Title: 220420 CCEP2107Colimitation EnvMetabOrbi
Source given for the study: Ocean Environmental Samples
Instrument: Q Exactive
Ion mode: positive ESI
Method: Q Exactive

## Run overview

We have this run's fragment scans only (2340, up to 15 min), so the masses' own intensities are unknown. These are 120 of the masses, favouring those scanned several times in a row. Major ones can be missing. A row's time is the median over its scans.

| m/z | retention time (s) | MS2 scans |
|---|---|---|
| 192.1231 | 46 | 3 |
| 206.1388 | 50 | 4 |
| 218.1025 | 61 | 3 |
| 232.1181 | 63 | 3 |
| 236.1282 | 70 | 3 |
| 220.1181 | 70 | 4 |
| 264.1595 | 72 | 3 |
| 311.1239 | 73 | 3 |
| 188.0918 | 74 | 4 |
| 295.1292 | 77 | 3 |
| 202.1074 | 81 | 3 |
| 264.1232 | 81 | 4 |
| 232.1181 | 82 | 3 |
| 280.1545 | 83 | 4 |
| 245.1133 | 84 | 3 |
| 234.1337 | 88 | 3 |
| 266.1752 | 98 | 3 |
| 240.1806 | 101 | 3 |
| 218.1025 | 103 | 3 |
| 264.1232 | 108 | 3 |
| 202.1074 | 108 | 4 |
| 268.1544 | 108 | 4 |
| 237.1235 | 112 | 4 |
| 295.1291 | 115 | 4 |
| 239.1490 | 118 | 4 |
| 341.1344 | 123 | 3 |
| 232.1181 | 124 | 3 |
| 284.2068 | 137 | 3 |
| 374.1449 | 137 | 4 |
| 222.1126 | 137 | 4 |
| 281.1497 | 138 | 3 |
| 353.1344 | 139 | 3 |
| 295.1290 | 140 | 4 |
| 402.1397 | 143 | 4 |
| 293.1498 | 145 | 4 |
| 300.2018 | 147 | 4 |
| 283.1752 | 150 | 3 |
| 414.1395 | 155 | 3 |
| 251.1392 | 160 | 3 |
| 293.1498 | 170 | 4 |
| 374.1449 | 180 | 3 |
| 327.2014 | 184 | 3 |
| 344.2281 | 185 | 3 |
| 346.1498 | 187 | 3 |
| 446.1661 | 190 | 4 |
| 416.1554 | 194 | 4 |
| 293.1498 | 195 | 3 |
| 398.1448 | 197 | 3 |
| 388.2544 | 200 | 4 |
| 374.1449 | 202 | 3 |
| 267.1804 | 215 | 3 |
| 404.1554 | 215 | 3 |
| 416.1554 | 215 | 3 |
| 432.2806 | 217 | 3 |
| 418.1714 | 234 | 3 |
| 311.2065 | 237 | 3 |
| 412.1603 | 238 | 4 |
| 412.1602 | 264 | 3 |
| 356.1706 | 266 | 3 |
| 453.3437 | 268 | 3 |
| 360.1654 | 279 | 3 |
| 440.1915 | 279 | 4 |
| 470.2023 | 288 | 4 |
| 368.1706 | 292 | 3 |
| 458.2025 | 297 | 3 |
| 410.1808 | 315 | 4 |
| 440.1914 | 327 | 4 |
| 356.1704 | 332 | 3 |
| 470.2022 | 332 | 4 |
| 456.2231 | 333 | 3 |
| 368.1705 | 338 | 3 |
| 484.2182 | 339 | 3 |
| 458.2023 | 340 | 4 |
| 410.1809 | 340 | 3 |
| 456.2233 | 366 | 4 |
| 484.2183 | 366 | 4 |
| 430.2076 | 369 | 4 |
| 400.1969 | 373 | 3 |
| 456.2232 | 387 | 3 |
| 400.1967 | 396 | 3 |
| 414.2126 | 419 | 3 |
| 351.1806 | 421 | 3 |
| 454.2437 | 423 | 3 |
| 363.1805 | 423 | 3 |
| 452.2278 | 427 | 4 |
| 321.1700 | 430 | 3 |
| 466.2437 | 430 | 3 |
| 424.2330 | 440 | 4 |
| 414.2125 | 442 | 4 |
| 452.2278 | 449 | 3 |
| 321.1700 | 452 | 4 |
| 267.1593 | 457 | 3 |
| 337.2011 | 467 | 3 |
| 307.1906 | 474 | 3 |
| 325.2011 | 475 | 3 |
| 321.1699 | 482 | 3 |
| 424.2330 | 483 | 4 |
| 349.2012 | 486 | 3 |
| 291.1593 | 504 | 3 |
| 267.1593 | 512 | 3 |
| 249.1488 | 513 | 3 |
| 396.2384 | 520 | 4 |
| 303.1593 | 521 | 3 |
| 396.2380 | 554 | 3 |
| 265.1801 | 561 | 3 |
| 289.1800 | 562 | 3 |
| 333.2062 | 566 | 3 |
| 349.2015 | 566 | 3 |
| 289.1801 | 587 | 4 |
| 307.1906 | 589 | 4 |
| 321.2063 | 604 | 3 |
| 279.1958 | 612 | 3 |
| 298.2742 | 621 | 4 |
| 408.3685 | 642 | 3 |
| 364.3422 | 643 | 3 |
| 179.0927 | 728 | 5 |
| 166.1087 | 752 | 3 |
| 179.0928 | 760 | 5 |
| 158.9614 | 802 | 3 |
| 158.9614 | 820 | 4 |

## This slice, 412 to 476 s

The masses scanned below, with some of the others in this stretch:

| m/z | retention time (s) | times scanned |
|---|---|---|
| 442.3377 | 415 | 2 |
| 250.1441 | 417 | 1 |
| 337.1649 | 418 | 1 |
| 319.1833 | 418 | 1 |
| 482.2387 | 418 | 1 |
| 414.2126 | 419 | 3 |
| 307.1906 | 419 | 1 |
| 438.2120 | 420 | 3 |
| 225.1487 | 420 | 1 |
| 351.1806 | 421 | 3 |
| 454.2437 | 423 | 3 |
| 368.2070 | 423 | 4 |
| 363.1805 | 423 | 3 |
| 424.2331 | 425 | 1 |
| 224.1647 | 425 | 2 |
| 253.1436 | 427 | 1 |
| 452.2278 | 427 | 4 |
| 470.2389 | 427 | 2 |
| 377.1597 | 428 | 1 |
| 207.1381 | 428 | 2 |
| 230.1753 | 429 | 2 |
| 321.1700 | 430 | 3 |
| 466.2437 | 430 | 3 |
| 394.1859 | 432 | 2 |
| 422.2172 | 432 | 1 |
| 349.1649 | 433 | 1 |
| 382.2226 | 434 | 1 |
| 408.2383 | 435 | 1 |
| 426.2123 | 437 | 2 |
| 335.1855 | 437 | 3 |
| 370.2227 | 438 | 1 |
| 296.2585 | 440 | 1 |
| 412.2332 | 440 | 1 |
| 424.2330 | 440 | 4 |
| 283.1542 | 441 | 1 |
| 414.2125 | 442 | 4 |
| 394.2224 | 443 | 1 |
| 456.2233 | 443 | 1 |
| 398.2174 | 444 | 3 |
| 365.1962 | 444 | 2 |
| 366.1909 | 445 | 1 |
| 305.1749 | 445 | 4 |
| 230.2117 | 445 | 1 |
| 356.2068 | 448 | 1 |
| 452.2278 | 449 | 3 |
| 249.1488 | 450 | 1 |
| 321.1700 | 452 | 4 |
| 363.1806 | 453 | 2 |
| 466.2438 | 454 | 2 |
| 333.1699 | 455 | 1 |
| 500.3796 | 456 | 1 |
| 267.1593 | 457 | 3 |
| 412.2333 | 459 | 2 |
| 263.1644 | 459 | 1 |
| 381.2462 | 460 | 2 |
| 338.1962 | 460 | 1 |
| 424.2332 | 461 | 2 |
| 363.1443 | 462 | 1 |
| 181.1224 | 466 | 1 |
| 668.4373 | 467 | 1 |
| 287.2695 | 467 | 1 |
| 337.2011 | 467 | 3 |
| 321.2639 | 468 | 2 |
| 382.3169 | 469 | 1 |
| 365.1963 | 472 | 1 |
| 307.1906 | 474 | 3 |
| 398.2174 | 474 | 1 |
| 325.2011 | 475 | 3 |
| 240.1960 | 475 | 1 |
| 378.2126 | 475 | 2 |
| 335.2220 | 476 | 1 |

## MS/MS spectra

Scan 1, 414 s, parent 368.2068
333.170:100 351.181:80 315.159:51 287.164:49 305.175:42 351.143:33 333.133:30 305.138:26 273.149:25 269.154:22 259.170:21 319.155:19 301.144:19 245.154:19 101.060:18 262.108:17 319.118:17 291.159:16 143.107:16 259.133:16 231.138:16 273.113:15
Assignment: C19H30NO6+; most likely C19H26O6 as [M+NH4]+. No structure assigned.
Peak assignments:
m/z 351.181 C19H27O6+ (loss of NH3)
m/z 333.170 C19H25O5+ (loss of H2O + NH3)
m/z 319.155 C18H23O5+
m/z 315.159 C19H23O4+ (loss of 2 H2O + NH3)
m/z 305.175 C18H25O4+ (loss of CH5NO2)
m/z 305.138 C17H21O5+
m/z 301.144 C18H21O4+
m/z 291.159 C17H23O4+ (loss of C2H7NO2)
m/z 287.164 C18H23O3+
m/z 273.149 C17H21O3+
m/z 273.113 C16H17O4+
m/z 269.154 C18H21O2+
m/z 259.170 C17H23O2+
m/z 259.133 C16H19O3+
m/z 245.154 C16H21O2+
m/z 231.138 C15H19O2+
m/z 143.107 C8H15O2+
m/z 101.060 C5H9O2+

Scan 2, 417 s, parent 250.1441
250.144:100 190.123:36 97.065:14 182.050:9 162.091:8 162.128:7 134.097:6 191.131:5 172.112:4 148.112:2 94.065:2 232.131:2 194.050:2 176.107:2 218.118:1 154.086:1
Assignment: Ion formula C14H20NO3+; adduct and structure open.
Peak assignments:
m/z 250.144 precursor
m/z 191.131 C12H17NO+•
m/z 190.123 C12H16NO+ (loss of C2H4O2)
m/z 176.107 C11H14NO+ (loss of C3H6O2)
m/z 172.112 C12H14N+ (loss of C2H6O3)
m/z 162.128 C11H16N+ (loss of C3H4O3)
m/z 162.091 C10H12NO+ (loss of C4H8O2)
m/z 148.112 C10H14N+
m/z 134.097 C9H12N+
m/z 97.065 C6H9O+
m/z 94.065 C6H8N+

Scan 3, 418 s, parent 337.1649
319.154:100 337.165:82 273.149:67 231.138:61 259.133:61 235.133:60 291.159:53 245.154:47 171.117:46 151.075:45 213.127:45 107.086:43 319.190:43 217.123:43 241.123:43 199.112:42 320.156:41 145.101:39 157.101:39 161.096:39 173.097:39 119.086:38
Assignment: Ion formula C18H25O6+; adduct and structure open.
Peak assignments:
m/z 337.165 precursor
m/z 319.154 C18H23O5+ (loss of H2O)
m/z 291.159 C17H23O4+ (loss of CH2O2)
m/z 273.149 C17H21O3+ (loss of CH2O2 + H2O)
m/z 259.133 C16H19O3+ (loss of C2H6O3)
m/z 245.154 C16H21O2+ (loss of C2H4O4)
m/z 241.123 C16H17O2+
m/z 235.133 C14H19O3+
m/z 231.138 C15H19O2+
m/z 217.123 C14H17O2+
m/z 213.127 C15H17O+
m/z 199.112 C14H15O+
m/z 173.097 C12H13O+
m/z 171.117 C13H15+
m/z 161.096 C11H13O+
m/z 157.101 C12H13+
m/z 151.075 C9H11O2+
m/z 119.086 C9H11+
m/z 107.086 C8H11+

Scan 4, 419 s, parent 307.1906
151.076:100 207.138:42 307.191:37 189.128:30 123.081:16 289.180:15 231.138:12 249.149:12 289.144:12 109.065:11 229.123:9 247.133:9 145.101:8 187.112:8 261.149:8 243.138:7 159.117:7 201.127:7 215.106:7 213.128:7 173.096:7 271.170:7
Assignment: Ion formula C18H27O4+; adduct and structure open.
Peak assignments:
m/z 307.191 precursor
m/z 289.180 C18H25O3+ (loss of H2O)
m/z 271.170 C18H23O2+ (loss of 2 H2O)
m/z 261.149 C16H21O3+ (loss of C2H6O)
m/z 249.149 C15H21O3+ (loss of C3H6O)
m/z 247.133 C15H19O3+ (loss of C3H8O)
m/z 243.138 C16H19O2+
m/z 231.138 C15H19O2+ (loss of C3H8O2)
m/z 229.123 C15H17O2+
m/z 213.128 C15H17O+
m/z 207.138 C13H19O2+
m/z 201.127 C14H17O+
m/z 189.128 C13H17O+
m/z 187.112 C13H15O+
m/z 173.096 C12H13O+
m/z 159.117 C12H15+
m/z 151.076 C9H11O2+
m/z 123.081 C8H11O+
m/z 109.065 C7H9O+

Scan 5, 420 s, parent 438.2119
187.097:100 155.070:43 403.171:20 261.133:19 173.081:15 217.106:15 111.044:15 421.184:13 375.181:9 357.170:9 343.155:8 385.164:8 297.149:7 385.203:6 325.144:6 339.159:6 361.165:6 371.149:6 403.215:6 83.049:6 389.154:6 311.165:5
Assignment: C22H32NO8+; most likely C22H28O8 as [M+NH4]+. No structure assigned.
Peak assignments:
m/z 385.164 C22H25O6+ (loss of 2 H2O + NH3)
m/z 375.181 C21H27O6+ (loss of CH5NO2)
m/z 371.149 C21H23O6+
m/z 361.165 C20H25O6+ (loss of C2H7NO2)
m/z 357.170 C21H25O5+
m/z 343.155 C20H23O5+
m/z 339.159 C21H23O4+
m/z 325.144 C20H21O4+
m/z 311.165 C20H23O3+
m/z 297.149 C19H21O3+
m/z 261.133 C12H21O6+
m/z 187.097 C9H15O4+
m/z 173.081 C8H13O4+
m/z 155.070 C8H11O3+
m/z 111.044 C6H7O2+
m/z 83.049 C5H7O+

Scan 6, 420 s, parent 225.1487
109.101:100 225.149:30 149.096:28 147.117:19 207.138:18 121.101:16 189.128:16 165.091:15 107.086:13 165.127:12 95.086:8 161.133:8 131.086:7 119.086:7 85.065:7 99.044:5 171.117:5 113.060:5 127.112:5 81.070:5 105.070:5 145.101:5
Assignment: C13H21O3+; most likely C13H20O3 as [M+H]+. No structure assigned.
Peak assignments:
m/z 225.149 precursor
m/z 207.138 C13H19O2+ (loss of H2O)
m/z 189.128 C13H17O+ (loss of 2 H2O)
m/z 171.117 C13H15+ (loss of 3 H2O)
m/z 165.127 C11H17O+ (loss of C2H4O2)
m/z 165.091 C10H13O2+ (loss of C3H8O)
m/z 161.133 C12H17+ (loss of CH2O2 + H2O)
m/z 149.096 C10H13O+ (loss of C3H8O2)
m/z 147.117 C11H15+ (loss of C2H6O3)
m/z 131.086 C10H11+
m/z 127.112 C8H15O+ (loss of C5H6O2)
m/z 121.101 C9H13+
m/z 119.086 C9H11+
m/z 113.060 C6H9O2+
m/z 109.101 C8H13+
m/z 107.086 C8H11+
m/z 105.070 C8H9+
m/z 99.044 C5H7O2+
m/z 95.086 C7H11+
m/z 85.065 C5H9O+
m/z 81.070 C6H9+

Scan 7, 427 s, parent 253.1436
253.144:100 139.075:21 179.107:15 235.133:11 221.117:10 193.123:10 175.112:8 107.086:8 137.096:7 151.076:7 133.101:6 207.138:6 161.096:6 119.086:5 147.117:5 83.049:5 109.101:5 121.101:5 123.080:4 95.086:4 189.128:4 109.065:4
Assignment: C14H21O4+; most likely C14H20O4 as [M+H]+. No structure assigned.
Peak assignments:
m/z 253.144 precursor
m/z 235.133 C14H19O3+ (loss of H2O)
m/z 221.117 C13H17O3+ (loss of CH4O)
m/z 207.138 C13H19O2+ (loss of CH2O2)
m/z 193.123 C12H17O2+ (loss of C2H4O2)
m/z 189.128 C13H17O+ (loss of CH2O2 + H2O)
m/z 179.107 C11H15O2+ (loss of C3H6O2)
m/z 175.112 C12H15O+ (loss of C2H6O3)
m/z 161.096 C11H13O+ (loss of C3H8O3)
m/z 151.076 C9H11O2+
m/z 147.117 C11H15+
m/z 139.075 C8H11O2+
m/z 137.096 C9H13O+
m/z 123.080 C8H11O+
m/z 121.101 C9H13+
m/z 119.086 C9H11+
m/z 109.101 C8H13+
m/z 109.065 C7H9O+
m/z 107.086 C8H11+
m/z 95.086 C7H11+
m/z 83.049 C5H7O+

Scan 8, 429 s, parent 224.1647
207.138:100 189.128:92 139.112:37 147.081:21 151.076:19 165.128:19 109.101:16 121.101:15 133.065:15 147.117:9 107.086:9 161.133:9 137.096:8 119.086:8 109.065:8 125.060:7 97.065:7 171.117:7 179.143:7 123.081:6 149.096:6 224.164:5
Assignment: Ion formula C13H22NO2+; adduct and structure open.
Peak assignments:
m/z 224.164 precursor
m/z 207.138 C13H19O2+ (loss of NH3)
m/z 189.128 C13H17O+ (loss of H2O + NH3)
m/z 179.143 C12H19O+ (loss of CH3NO)
m/z 171.117 C13H15+ (loss of 2 H2O + NH3)
m/z 165.128 C11H17O+ (loss of C2H5NO)
m/z 161.133 C12H17+ (loss of CH5NO2)
m/z 151.076 C9H11O2+ (loss of C4H11N)
m/z 149.096 C10H13O+ (loss of C3H9NO)
m/z 147.117 C11H15+ (loss of C2H7NO2)
m/z 147.081 C10H11O+
m/z 139.112 C9H15O+ (loss of C4H7NO)
m/z 137.096 C9H13O+ (loss of C4H9NO)
m/z 125.060 C7H9O2+ (loss of C6H13N)
m/z 123.081 C8H11O+
m/z 121.101 C9H13+
m/z 119.086 C9H11+
m/z 109.101 C8H13+
m/z 109.065 C7H9O+
m/z 107.086 C8H11+
m/z 97.065 C6H9O+

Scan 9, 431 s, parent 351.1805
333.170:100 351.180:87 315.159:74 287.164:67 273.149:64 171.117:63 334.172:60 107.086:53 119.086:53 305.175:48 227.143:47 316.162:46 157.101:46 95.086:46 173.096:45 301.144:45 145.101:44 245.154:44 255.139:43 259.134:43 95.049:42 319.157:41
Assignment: Ion formula C19H27O6+; adduct and structure open.
Peak assignments:
m/z 351.180 precursor
m/z 333.170 C19H25O5+ (loss of H2O)
m/z 315.159 C19H23O4+ (loss of 2 H2O)
m/z 305.175 C18H25O4+ (loss of CH2O2)
m/z 301.144 C18H21O4+
m/z 287.164 C18H23O3+ (loss of CH2O2 + H2O)
m/z 273.149 C17H21O3+ (loss of C2H6O3)
m/z 259.134 C16H19O3+ (loss of C3H8O3)
m/z 255.139 C17H19O2+
m/z 245.154 C16H21O2+
m/z 227.143 C16H19O+
m/z 173.096 C12H13O+
m/z 171.117 C13H15+
m/z 157.101 C12H13+
m/z 119.086 C9H11+
m/z 107.086 C8H11+
m/z 95.086 C7H11+
m/z 95.049 C6H7O+

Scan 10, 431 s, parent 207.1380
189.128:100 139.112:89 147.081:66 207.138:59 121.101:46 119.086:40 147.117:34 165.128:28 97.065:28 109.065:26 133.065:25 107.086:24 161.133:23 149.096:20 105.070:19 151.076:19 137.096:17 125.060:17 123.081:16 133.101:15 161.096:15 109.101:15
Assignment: Ion formula C13H19O2+; adduct and structure open.
Peak assignments:
m/z 207.138 precursor
m/z 189.128 C13H17O+ (loss of H2O)
m/z 165.128 C11H17O+ (loss of C2H2O)
m/z 161.133 C12H17+ (loss of CH2O2)
m/z 161.096 C11H13O+ (loss of C2H6O)
m/z 151.076 C9H11O2+ (loss of C4H8)
m/z 149.096 C10H13O+ (loss of C3H6O)
m/z 147.117 C11H15+ (loss of C2H4O2)
m/z 147.081 C10H11O+ (loss of C3H8O)
m/z 139.112 C9H15O+ (loss of C4H4O)
m/z 137.096 C9H13O+ (loss of C4H6O)
m/z 133.065 C9H9O+ (loss of C4H10O)
m/z 125.060 C7H9O2+ (loss of C6H10)
m/z 123.081 C8H11O+ (loss of C5H8O)
m/z 121.101 C9H13+ (loss of C4H6O2)
m/z 119.086 C9H11+ (loss of C4H8O2)
m/z 109.101 C8H13+ (loss of C5H6O2)
m/z 109.065 C7H9O+ (loss of C6H10O)
m/z 107.086 C8H11+
m/z 105.070 C8H9+
m/z 97.065 C6H9O+

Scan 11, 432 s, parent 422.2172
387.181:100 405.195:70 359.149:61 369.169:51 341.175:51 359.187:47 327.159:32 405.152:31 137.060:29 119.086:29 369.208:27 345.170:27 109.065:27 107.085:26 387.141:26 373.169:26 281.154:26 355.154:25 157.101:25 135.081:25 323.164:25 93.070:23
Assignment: C22H32NO7+; most likely C22H28O7 as [M+NH4]+. No structure assigned.
Peak assignments:
m/z 387.181 C22H27O6+ (loss of H2O + NH3)
m/z 369.169 C22H25O5+ (loss of 2 H2O + NH3)
m/z 359.187 C21H27O5+ (loss of CH5NO2)
m/z 359.149 C20H23O6+
m/z 355.154 C21H23O5+
m/z 345.170 C20H25O5+ (loss of C2H7NO2)
m/z 341.175 C21H25O4+
m/z 327.159 C20H23O4+
m/z 323.164 C21H23O3+
m/z 281.154 C19H21O2+
m/z 157.101 C12H13+
m/z 137.060 C8H9O2+
m/z 135.081 C9H11O+
m/z 119.086 C9H11+
m/z 109.065 C7H9O+
m/z 107.085 C8H11+
m/z 93.070 C7H9+

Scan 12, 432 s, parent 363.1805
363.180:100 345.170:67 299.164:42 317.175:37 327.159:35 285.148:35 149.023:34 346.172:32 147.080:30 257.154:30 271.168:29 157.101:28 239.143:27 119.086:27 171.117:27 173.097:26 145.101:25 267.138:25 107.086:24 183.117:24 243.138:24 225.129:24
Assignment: Ion formula C20H27O6+; adduct and structure open.
Peak assignments:
m/z 363.180 precursor
m/z 345.170 C20H25O5+ (loss of H2O)
m/z 327.159 C20H23O4+ (loss of 2 H2O)
m/z 317.175 C19H25O4+ (loss of CH2O2)
m/z 299.164 C19H23O3+ (loss of CH2O2 + H2O)
m/z 285.148 C18H21O3+ (loss of C2H6O3)
m/z 267.138 C18H19O2+
m/z 257.154 C17H21O2+
m/z 243.138 C16H19O2+
m/z 239.143 C17H19O+
m/z 183.117 C14H15+
m/z 173.097 C12H13O+
m/z 171.117 C13H15+
m/z 157.101 C12H13+
m/z 149.023 C8H5O3+
m/z 147.080 C10H11O+
m/z 119.086 C9H11+
m/z 107.086 C8H11+

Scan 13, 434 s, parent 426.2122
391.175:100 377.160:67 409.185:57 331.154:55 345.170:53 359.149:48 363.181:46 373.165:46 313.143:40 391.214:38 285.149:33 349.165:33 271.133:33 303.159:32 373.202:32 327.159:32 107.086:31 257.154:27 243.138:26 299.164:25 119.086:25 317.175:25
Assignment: C21H32NO8+; most likely C21H28O8 as [M+NH4]+. No structure assigned.
Peak assignments:
m/z 409.185 C21H29O8+ (loss of NH3)
m/z 391.175 C21H27O7+ (loss of H2O + NH3)
m/z 377.160 C20H25O7+
m/z 373.165 C21H25O6+ (loss of 2 H2O + NH3)
m/z 363.181 C20H27O6+ (loss of CH5NO2)
m/z 359.149 C20H23O6+
m/z 349.165 C19H25O6+ (loss of C2H7NO2)
m/z 345.170 C20H25O5+
m/z 331.154 C19H23O5+
m/z 327.159 C20H23O4+
m/z 317.175 C19H25O4+
m/z 313.143 C19H21O4+
m/z 303.159 C18H23O4+
m/z 299.164 C19H23O3+
m/z 285.149 C18H21O3+
m/z 257.154 C17H21O2+
m/z 243.138 C16H19O2+
m/z 119.086 C9H11+
m/z 107.086 C8H11+

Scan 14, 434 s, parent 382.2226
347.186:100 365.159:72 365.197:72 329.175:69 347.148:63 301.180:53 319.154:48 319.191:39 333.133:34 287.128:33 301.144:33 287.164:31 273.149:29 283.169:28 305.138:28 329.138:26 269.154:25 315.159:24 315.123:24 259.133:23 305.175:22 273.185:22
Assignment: C20H32NO6+; most likely C20H28O6 as [M+NH4]+. No structure assigned.
Peak assignments:
m/z 365.197 C20H29O6+ (loss of NH3)
m/z 347.186 C20H27O5+ (loss of H2O + NH3)
m/z 329.175 C20H25O4+ (loss of 2 H2O + NH3)
m/z 319.191 C19H27O4+ (loss of CH5NO2)
m/z 319.154 C18H23O5+
m/z 315.159 C19H23O4+
m/z 305.175 C18H25O4+ (loss of C2H7NO2)
m/z 305.138 C17H21O5+
m/z 301.180 C19H25O3+
m/z 301.144 C18H21O4+
m/z 287.164 C18H23O3+
m/z 287.128 C17H19O4+
m/z 283.169 C19H23O2+
m/z 273.185 C18H25O2+
m/z 273.149 C17H21O3+
m/z 269.154 C18H21O2+

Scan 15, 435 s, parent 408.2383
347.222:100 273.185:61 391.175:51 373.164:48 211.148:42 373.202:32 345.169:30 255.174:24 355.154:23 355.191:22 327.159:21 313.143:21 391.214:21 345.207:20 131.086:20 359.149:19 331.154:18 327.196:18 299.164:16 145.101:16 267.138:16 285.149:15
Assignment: C22H34NO6+; most likely C22H30O6 as [M+NH4]+. No structure assigned.
Peak assignments:
m/z 373.202 C22H29O5+ (loss of H2O + NH3)
m/z 355.191 C22H27O4+ (loss of 2 H2O + NH3)
m/z 347.222 C21H31O4+ (loss of CH3NO2)
m/z 345.207 C21H29O4+ (loss of CH5NO2)
m/z 345.169 C20H25O5+
m/z 331.154 C19H23O5+
m/z 327.196 C21H27O3+
m/z 327.159 C20H23O4+
m/z 313.143 C19H21O4+
m/z 299.164 C19H23O3+
m/z 273.185 C18H25O2+
m/z 255.174 C18H23O+
m/z 211.148 C16H19+
m/z 131.086 C10H11+

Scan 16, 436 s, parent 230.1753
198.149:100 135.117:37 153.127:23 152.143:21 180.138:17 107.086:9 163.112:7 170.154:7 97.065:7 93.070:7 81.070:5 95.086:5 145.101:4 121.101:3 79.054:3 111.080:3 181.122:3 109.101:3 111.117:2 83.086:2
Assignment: C12H24NO3+; most likely C12H23NO3 as [M+H]+. No structure assigned.
Peak assignments:
m/z 198.149 C11H20NO2+ (loss of CH4O)
m/z 180.138 C11H18NO+
m/z 170.154 C10H20NO+ (loss of C2H4O2)
m/z 163.112 C11H15O+
m/z 153.127 C10H17O+ (loss of C2H7NO2)
m/z 152.143 C10H18N+ (loss of C2H6O3)
m/z 135.117 C10H15+
m/z 107.086 C8H11+
m/z 97.065 C6H9O+
m/z 95.086 C7H11+
m/z 93.070 C7H9+
m/z 81.070 C6H9+

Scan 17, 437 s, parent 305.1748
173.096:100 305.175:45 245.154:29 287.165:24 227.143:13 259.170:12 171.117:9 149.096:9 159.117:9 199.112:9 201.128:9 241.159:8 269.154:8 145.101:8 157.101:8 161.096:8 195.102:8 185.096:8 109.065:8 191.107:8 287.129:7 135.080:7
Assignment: Ion formula C18H25O4+; adduct and structure open.
Peak assignments:
m/z 305.175 precursor
m/z 287.165 C18H23O3+ (loss of H2O)
m/z 269.154 C18H21O2+ (loss of 2 H2O)
m/z 259.170 C17H23O2+ (loss of CH2O2)
m/z 245.154 C16H21O2+ (loss of C2H4O2)
m/z 241.159 C17H21O+ (loss of CH2O2 + H2O)
m/z 227.143 C16H19O+ (loss of C2H6O3)
m/z 201.128 C14H17O+
m/z 199.112 C14H15O+
m/z 195.102 C11H15O3+
m/z 191.107 C12H15O2+
m/z 185.096 C13H13O+
m/z 173.096 C12H13O+
m/z 171.117 C13H15+
m/z 161.096 C11H13O+
m/z 159.117 C12H15+
m/z 157.101 C12H13+
m/z 149.096 C10H13O+
m/z 135.080 C9H11O+
m/z 109.065 C7H9O+

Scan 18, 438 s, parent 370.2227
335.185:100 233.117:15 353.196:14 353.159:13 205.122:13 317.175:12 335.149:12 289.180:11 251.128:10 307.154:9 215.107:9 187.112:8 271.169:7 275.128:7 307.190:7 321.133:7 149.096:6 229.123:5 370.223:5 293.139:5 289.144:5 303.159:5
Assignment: C19H32NO6+; most likely C19H28O6 as [M+NH4]+. No structure assigned.
Peak assignments:
m/z 370.223 precursor
m/z 353.196 C19H29O6+ (loss of NH3)
m/z 335.185 C19H27O5+ (loss of H2O + NH3)
m/z 317.175 C19H25O4+ (loss of 2 H2O + NH3)
m/z 307.190 C18H27O4+ (loss of CH5NO2)
m/z 307.154 C17H23O5+
m/z 303.159 C18H23O4+
m/z 293.139 C16H21O5+
m/z 289.180 C18H25O3+
m/z 289.144 C17H21O4+
m/z 275.128 C16H19O4+
m/z 271.169 C18H23O2+
m/z 251.128 C14H19O4+
m/z 205.122 C13H17O2+
m/z 187.112 C13H15O+
m/z 149.096 C10H13O+

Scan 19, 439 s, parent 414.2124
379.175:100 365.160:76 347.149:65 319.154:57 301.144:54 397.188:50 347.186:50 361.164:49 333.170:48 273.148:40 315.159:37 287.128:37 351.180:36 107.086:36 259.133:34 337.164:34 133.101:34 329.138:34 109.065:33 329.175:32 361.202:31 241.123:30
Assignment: C20H32NO8+; most likely C20H28O8 as [M+NH4]+. No structure assigned.
Peak assignments:
m/z 379.175 C20H27O7+ (loss of H2O + NH3)
m/z 365.160 C19H25O7+
m/z 351.180 C19H27O6+ (loss of CH5NO2)
m/z 347.149 C19H23O6+
m/z 337.164 C18H25O6+ (loss of C2H7NO2)
m/z 333.170 C19H25O5+
m/z 329.138 C19H21O5+
m/z 319.154 C18H23O5+
m/z 315.159 C19H23O4+
m/z 301.144 C18H21O4+
m/z 287.128 C17H19O4+
m/z 273.148 C17H21O3+
m/z 109.065 C7H9O+
m/z 107.086 C8H11+

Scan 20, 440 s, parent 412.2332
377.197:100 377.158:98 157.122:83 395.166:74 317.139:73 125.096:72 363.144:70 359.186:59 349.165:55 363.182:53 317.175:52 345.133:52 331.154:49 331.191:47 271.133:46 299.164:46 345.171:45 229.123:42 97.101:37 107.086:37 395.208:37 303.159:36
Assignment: C21H34NO7+; most likely C21H30O7 as [M+NH4]+. No structure assigned.
Peak assignments:
m/z 377.197 C21H29O6+ (loss of H2O + NH3)
m/z 363.182 C20H27O6+
m/z 359.186 C21H27O5+ (loss of 2 H2O + NH3)
m/z 349.165 C19H25O6+
m/z 345.171 C20H25O5+
m/z 331.191 C20H27O4+
m/z 331.154 C19H23O5+
m/z 317.175 C19H25O4+
m/z 317.139 C18H21O5+
m/z 303.159 C18H23O4+
m/z 299.164 C19H23O3+
m/z 157.122 C9H17O2+
m/z 125.096 C8H13O+
m/z 107.086 C8H11+
m/z 97.101 C7H13+

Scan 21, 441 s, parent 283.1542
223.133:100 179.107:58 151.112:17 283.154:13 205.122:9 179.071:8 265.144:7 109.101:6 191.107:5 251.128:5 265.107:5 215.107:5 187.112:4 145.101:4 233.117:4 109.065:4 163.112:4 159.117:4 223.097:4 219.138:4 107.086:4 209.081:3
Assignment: Ion formula C15H23O5+; adduct and structure open.
Peak assignments:
m/z 283.154 precursor
m/z 265.144 C15H21O4+ (loss of H2O)
m/z 251.128 C14H19O4+ (loss of CH4O)
m/z 223.133 C13H19O3+ (loss of C2H4O2)
m/z 215.107 C14H15O2+
m/z 205.122 C13H17O2+ (loss of C2H6O3)
m/z 191.107 C12H15O2+ (loss of C3H8O3)
m/z 187.112 C13H15O+
m/z 179.107 C11H15O2+
m/z 179.071 C10H11O3+
m/z 151.112 C10H15O+
m/z 109.101 C8H13+

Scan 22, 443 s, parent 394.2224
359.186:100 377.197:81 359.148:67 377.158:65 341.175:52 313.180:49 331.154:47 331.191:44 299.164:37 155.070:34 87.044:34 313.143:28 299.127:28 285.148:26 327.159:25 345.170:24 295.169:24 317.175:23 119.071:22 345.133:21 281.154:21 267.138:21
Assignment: C21H32NO6+; most likely C21H28O6 as [M+NH4]+. No structure assigned.
Peak assignments:
m/z 377.197 C21H29O6+ (loss of NH3)
m/z 359.186 C21H27O5+ (loss of H2O + NH3)
m/z 345.170 C20H25O5+
m/z 341.175 C21H25O4+ (loss of 2 H2O + NH3)
m/z 331.191 C20H27O4+ (loss of CH5NO2)
m/z 331.154 C19H23O5+
m/z 327.159 C20H23O4+
m/z 317.175 C19H25O4+ (loss of C2H7NO2)
m/z 313.180 C20H25O3+
m/z 313.143 C19H21O4+
m/z 299.164 C19H23O3+
m/z 299.127 C18H19O4+
m/z 295.169 C20H23O2+
m/z 285.148 C18H21O3+
m/z 281.154 C19H21O2+
m/z 267.138 C18H19O2+
m/z 155.070 C8H11O3+
m/z 119.071 C5H11O3+
m/z 87.044 C4H7O2+

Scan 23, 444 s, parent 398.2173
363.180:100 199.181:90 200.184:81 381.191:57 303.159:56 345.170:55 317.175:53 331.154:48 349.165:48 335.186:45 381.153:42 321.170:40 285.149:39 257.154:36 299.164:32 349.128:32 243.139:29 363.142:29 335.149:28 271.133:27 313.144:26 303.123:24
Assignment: C20H32NO7+; most likely C20H28O7 as [M+NH4]+. No structure assigned.
Peak assignments:
m/z 381.191 C20H29O7+ (loss of NH3)
m/z 363.180 C20H27O6+ (loss of H2O + NH3)
m/z 349.165 C19H25O6+
m/z 345.170 C20H25O5+ (loss of 2 H2O + NH3)
m/z 335.186 C19H27O5+ (loss of CH5NO2)
m/z 335.149 C18H23O6+
m/z 331.154 C19H23O5+
m/z 321.170 C18H25O5+ (loss of C2H7NO2)
m/z 317.175 C19H25O4+
m/z 313.144 C19H21O4+
m/z 303.159 C18H23O4+
m/z 303.123 C17H19O5+
m/z 299.164 C19H23O3+
m/z 285.149 C18H21O3+
m/z 271.133 C17H19O3+
m/z 257.154 C17H21O2+

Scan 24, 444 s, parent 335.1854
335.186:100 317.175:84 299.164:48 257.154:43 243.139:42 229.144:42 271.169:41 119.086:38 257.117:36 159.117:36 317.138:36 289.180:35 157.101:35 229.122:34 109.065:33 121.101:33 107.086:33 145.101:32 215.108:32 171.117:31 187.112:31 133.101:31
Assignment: Ion formula C19H27O5+; adduct and structure open.
Peak assignments:
m/z 335.186 precursor
m/z 317.175 C19H25O4+ (loss of H2O)
m/z 299.164 C19H23O3+ (loss of 2 H2O)
m/z 289.180 C18H25O3+ (loss of CH2O2)
m/z 271.169 C18H23O2+ (loss of CH2O2 + H2O)
m/z 257.154 C17H21O2+ (loss of C2H6O3)
m/z 257.117 C16H17O3+
m/z 243.139 C16H19O2+ (loss of C3H8O3)
m/z 229.144 C12H21O4+
m/z 229.122 C15H17O2+
m/z 215.108 C14H15O2+
m/z 187.112 C13H15O+
m/z 171.117 C13H15+
m/z 159.117 C12H15+
m/z 157.101 C12H13+
m/z 121.101 C9H13+
m/z 119.086 C9H11+
m/z 109.065 C7H9O+
m/z 107.086 C8H11+

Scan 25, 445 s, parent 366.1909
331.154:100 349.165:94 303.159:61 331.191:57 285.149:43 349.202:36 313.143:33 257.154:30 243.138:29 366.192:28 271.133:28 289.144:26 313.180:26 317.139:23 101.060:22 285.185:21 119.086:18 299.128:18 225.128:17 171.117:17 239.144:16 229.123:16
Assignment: C19H28NO6+; most likely C19H24O6 as [M+NH4]+. No structure assigned.
Peak assignments:
m/z 366.192 precursor
m/z 349.165 C19H25O6+ (loss of NH3)
m/z 331.154 C19H23O5+ (loss of H2O + NH3)
m/z 317.139 C18H21O5+
m/z 313.143 C19H21O4+ (loss of 2 H2O + NH3)
m/z 303.159 C18H23O4+ (loss of CH5NO2)
m/z 299.128 C18H19O4+
m/z 289.144 C17H21O4+ (loss of C2H7NO2)
m/z 285.149 C18H21O3+
m/z 271.133 C17H19O3+
m/z 257.154 C17H21O2+
m/z 243.138 C16H19O2+
m/z 239.144 C17H19O+
m/z 229.123 C15H17O2+
m/z 225.128 C16H17O+
m/z 171.117 C13H15+
m/z 119.086 C9H11+
m/z 101.060 C5H9O2+

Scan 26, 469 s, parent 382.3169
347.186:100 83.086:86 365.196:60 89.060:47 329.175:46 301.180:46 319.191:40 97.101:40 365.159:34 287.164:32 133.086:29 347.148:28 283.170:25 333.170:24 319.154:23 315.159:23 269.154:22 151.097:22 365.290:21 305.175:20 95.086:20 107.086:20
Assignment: Best ion formula, uncertain: C19H44NO6+. This ion alone may not settle the call. Much of the strong signal is not assigned to this ion.

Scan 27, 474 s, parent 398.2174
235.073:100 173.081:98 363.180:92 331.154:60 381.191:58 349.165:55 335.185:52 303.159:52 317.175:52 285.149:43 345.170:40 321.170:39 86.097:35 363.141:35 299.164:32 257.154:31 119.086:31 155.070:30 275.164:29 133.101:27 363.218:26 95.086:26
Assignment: Ion formula C20H32NO7+; adduct and structure open.
Peak assignments:
m/z 381.191 C20H29O7+ (loss of NH3)
m/z 363.180 C20H27O6+ (loss of H2O + NH3)
m/z 349.165 C19H25O6+
m/z 345.170 C20H25O5+ (loss of 2 H2O + NH3)
m/z 335.185 C19H27O5+ (loss of CH5NO2)
m/z 331.154 C19H23O5+
m/z 321.170 C18H25O5+ (loss of C2H7NO2)
m/z 317.175 C19H25O4+
m/z 303.159 C18H23O4+
m/z 299.164 C19H23O3+
m/z 285.149 C18H21O3+
m/z 275.164 C17H23O3+
m/z 257.154 C17H21O2+
m/z 173.081 C8H13O4+
m/z 155.070 C8H11O3+
m/z 119.086 C9H11+
m/z 95.086 C7H11+

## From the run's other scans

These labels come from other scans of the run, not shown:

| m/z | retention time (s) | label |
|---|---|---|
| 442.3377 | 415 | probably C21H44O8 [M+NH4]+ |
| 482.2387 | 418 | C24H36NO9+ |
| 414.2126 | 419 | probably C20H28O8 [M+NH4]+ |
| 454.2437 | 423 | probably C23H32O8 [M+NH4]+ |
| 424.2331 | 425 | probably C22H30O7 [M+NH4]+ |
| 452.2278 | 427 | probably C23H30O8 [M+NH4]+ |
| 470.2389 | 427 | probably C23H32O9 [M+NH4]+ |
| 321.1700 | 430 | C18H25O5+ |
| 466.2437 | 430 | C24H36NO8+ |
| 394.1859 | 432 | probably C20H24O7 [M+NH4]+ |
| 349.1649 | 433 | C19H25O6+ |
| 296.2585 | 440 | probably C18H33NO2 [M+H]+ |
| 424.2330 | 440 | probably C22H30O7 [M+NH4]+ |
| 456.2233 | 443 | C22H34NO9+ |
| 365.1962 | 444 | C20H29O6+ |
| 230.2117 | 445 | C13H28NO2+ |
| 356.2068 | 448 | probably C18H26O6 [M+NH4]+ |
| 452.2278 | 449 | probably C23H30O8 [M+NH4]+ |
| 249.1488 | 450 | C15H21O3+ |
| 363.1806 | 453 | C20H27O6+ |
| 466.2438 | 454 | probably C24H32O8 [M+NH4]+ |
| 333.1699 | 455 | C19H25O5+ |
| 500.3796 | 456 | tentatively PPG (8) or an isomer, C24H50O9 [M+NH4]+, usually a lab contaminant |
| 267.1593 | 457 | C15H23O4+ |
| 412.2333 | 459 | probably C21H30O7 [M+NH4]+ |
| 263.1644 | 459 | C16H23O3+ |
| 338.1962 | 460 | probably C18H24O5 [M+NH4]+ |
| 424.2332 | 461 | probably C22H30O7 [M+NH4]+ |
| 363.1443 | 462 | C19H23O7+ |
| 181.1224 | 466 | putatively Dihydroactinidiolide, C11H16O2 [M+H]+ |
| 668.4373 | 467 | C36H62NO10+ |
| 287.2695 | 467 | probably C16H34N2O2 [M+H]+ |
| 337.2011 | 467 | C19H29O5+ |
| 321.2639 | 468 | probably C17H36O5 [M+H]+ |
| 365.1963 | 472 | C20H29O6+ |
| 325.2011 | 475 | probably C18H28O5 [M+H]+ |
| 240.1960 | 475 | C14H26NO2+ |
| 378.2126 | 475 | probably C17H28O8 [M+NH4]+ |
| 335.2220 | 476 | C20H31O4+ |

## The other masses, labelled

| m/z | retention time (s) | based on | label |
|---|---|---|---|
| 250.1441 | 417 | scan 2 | C14H20NO3+ |
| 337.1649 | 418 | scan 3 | C18H25O6+ |
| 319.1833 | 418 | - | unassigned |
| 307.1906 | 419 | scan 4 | C18H27O4+ |
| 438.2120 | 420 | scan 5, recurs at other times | probably C22H28O8 [M+NH4]+ (perhaps background, or a peak's tail) |
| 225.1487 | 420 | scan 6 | probably C13H20O3 [M+H]+ |
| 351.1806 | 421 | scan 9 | C19H27O6+ |
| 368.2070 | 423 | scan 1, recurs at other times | probably C19H26O6 [M+NH4]+ (perhaps background, or a peak's tail) |
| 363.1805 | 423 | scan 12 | C20H27O6+ |
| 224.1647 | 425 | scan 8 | C13H22NO2+ |
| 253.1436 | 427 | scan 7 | probably C14H20O4 [M+H]+ |
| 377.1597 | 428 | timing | probably [M+H]+ of the molecule that gives 394.1859 (C20H24O7) |
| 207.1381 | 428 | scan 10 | C13H19O2+ |
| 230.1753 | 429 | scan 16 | probably C12H23NO3 [M+H]+ |
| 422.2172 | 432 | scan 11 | probably C22H28O7 [M+NH4]+ |
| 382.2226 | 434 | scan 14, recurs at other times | probably C20H28O6 [M+NH4]+ (perhaps background, or a peak's tail) |
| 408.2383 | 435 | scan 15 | probably C22H30O6 [M+NH4]+ |
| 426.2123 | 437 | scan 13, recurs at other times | probably C21H28O8 [M+NH4]+ (perhaps background, or a peak's tail) |
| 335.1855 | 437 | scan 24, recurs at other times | C19H27O5+ (perhaps background, or a peak's tail) |
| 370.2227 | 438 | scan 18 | probably C19H28O6 [M+NH4]+ |
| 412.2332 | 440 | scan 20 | probably C21H30O7 [M+NH4]+ |
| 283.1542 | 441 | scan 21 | C15H23O5+ |
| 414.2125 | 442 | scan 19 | probably C20H28O8 [M+NH4]+ |
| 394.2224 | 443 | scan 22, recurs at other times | probably C21H28O6 [M+NH4]+ (perhaps background, or a peak's tail) |
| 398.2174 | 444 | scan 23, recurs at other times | probably C20H28O7 [M+NH4]+ (perhaps background, or a peak's tail) |
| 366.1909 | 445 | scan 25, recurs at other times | probably C19H24O6 [M+NH4]+ (perhaps background, or a peak's tail) |
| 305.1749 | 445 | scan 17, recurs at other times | C18H25O4+ (perhaps background, or a peak's tail) |
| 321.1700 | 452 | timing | probably [M+H-H2O]+ of the molecule that gives 356.2068 (C18H26O6) |
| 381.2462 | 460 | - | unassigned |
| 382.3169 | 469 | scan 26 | tentatively C19H44NO6+ (the spectrum may be mixed) |
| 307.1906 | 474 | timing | probably [M+H-H2O]+ of the molecule that gives 325.2011 (C18H28O5) |
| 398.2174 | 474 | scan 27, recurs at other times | C20H32NO7+ (perhaps background, or a peak's tail) |

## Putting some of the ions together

- At 432 s, 2 masses probably come from one molecule, C20H24O7: 394.1859 [M+NH4]+ and 377.1597 [M+H]+.
- At 448 s, 2 masses probably come from one molecule, C18H26O6: 356.2068 [M+NH4]+ and 321.1700 [M+H-H2O]+.
- At 475 s, 2 masses probably come from one molecule, C18H28O5: 325.2011 [M+H]+ and 307.1906 [M+H-H2O]+.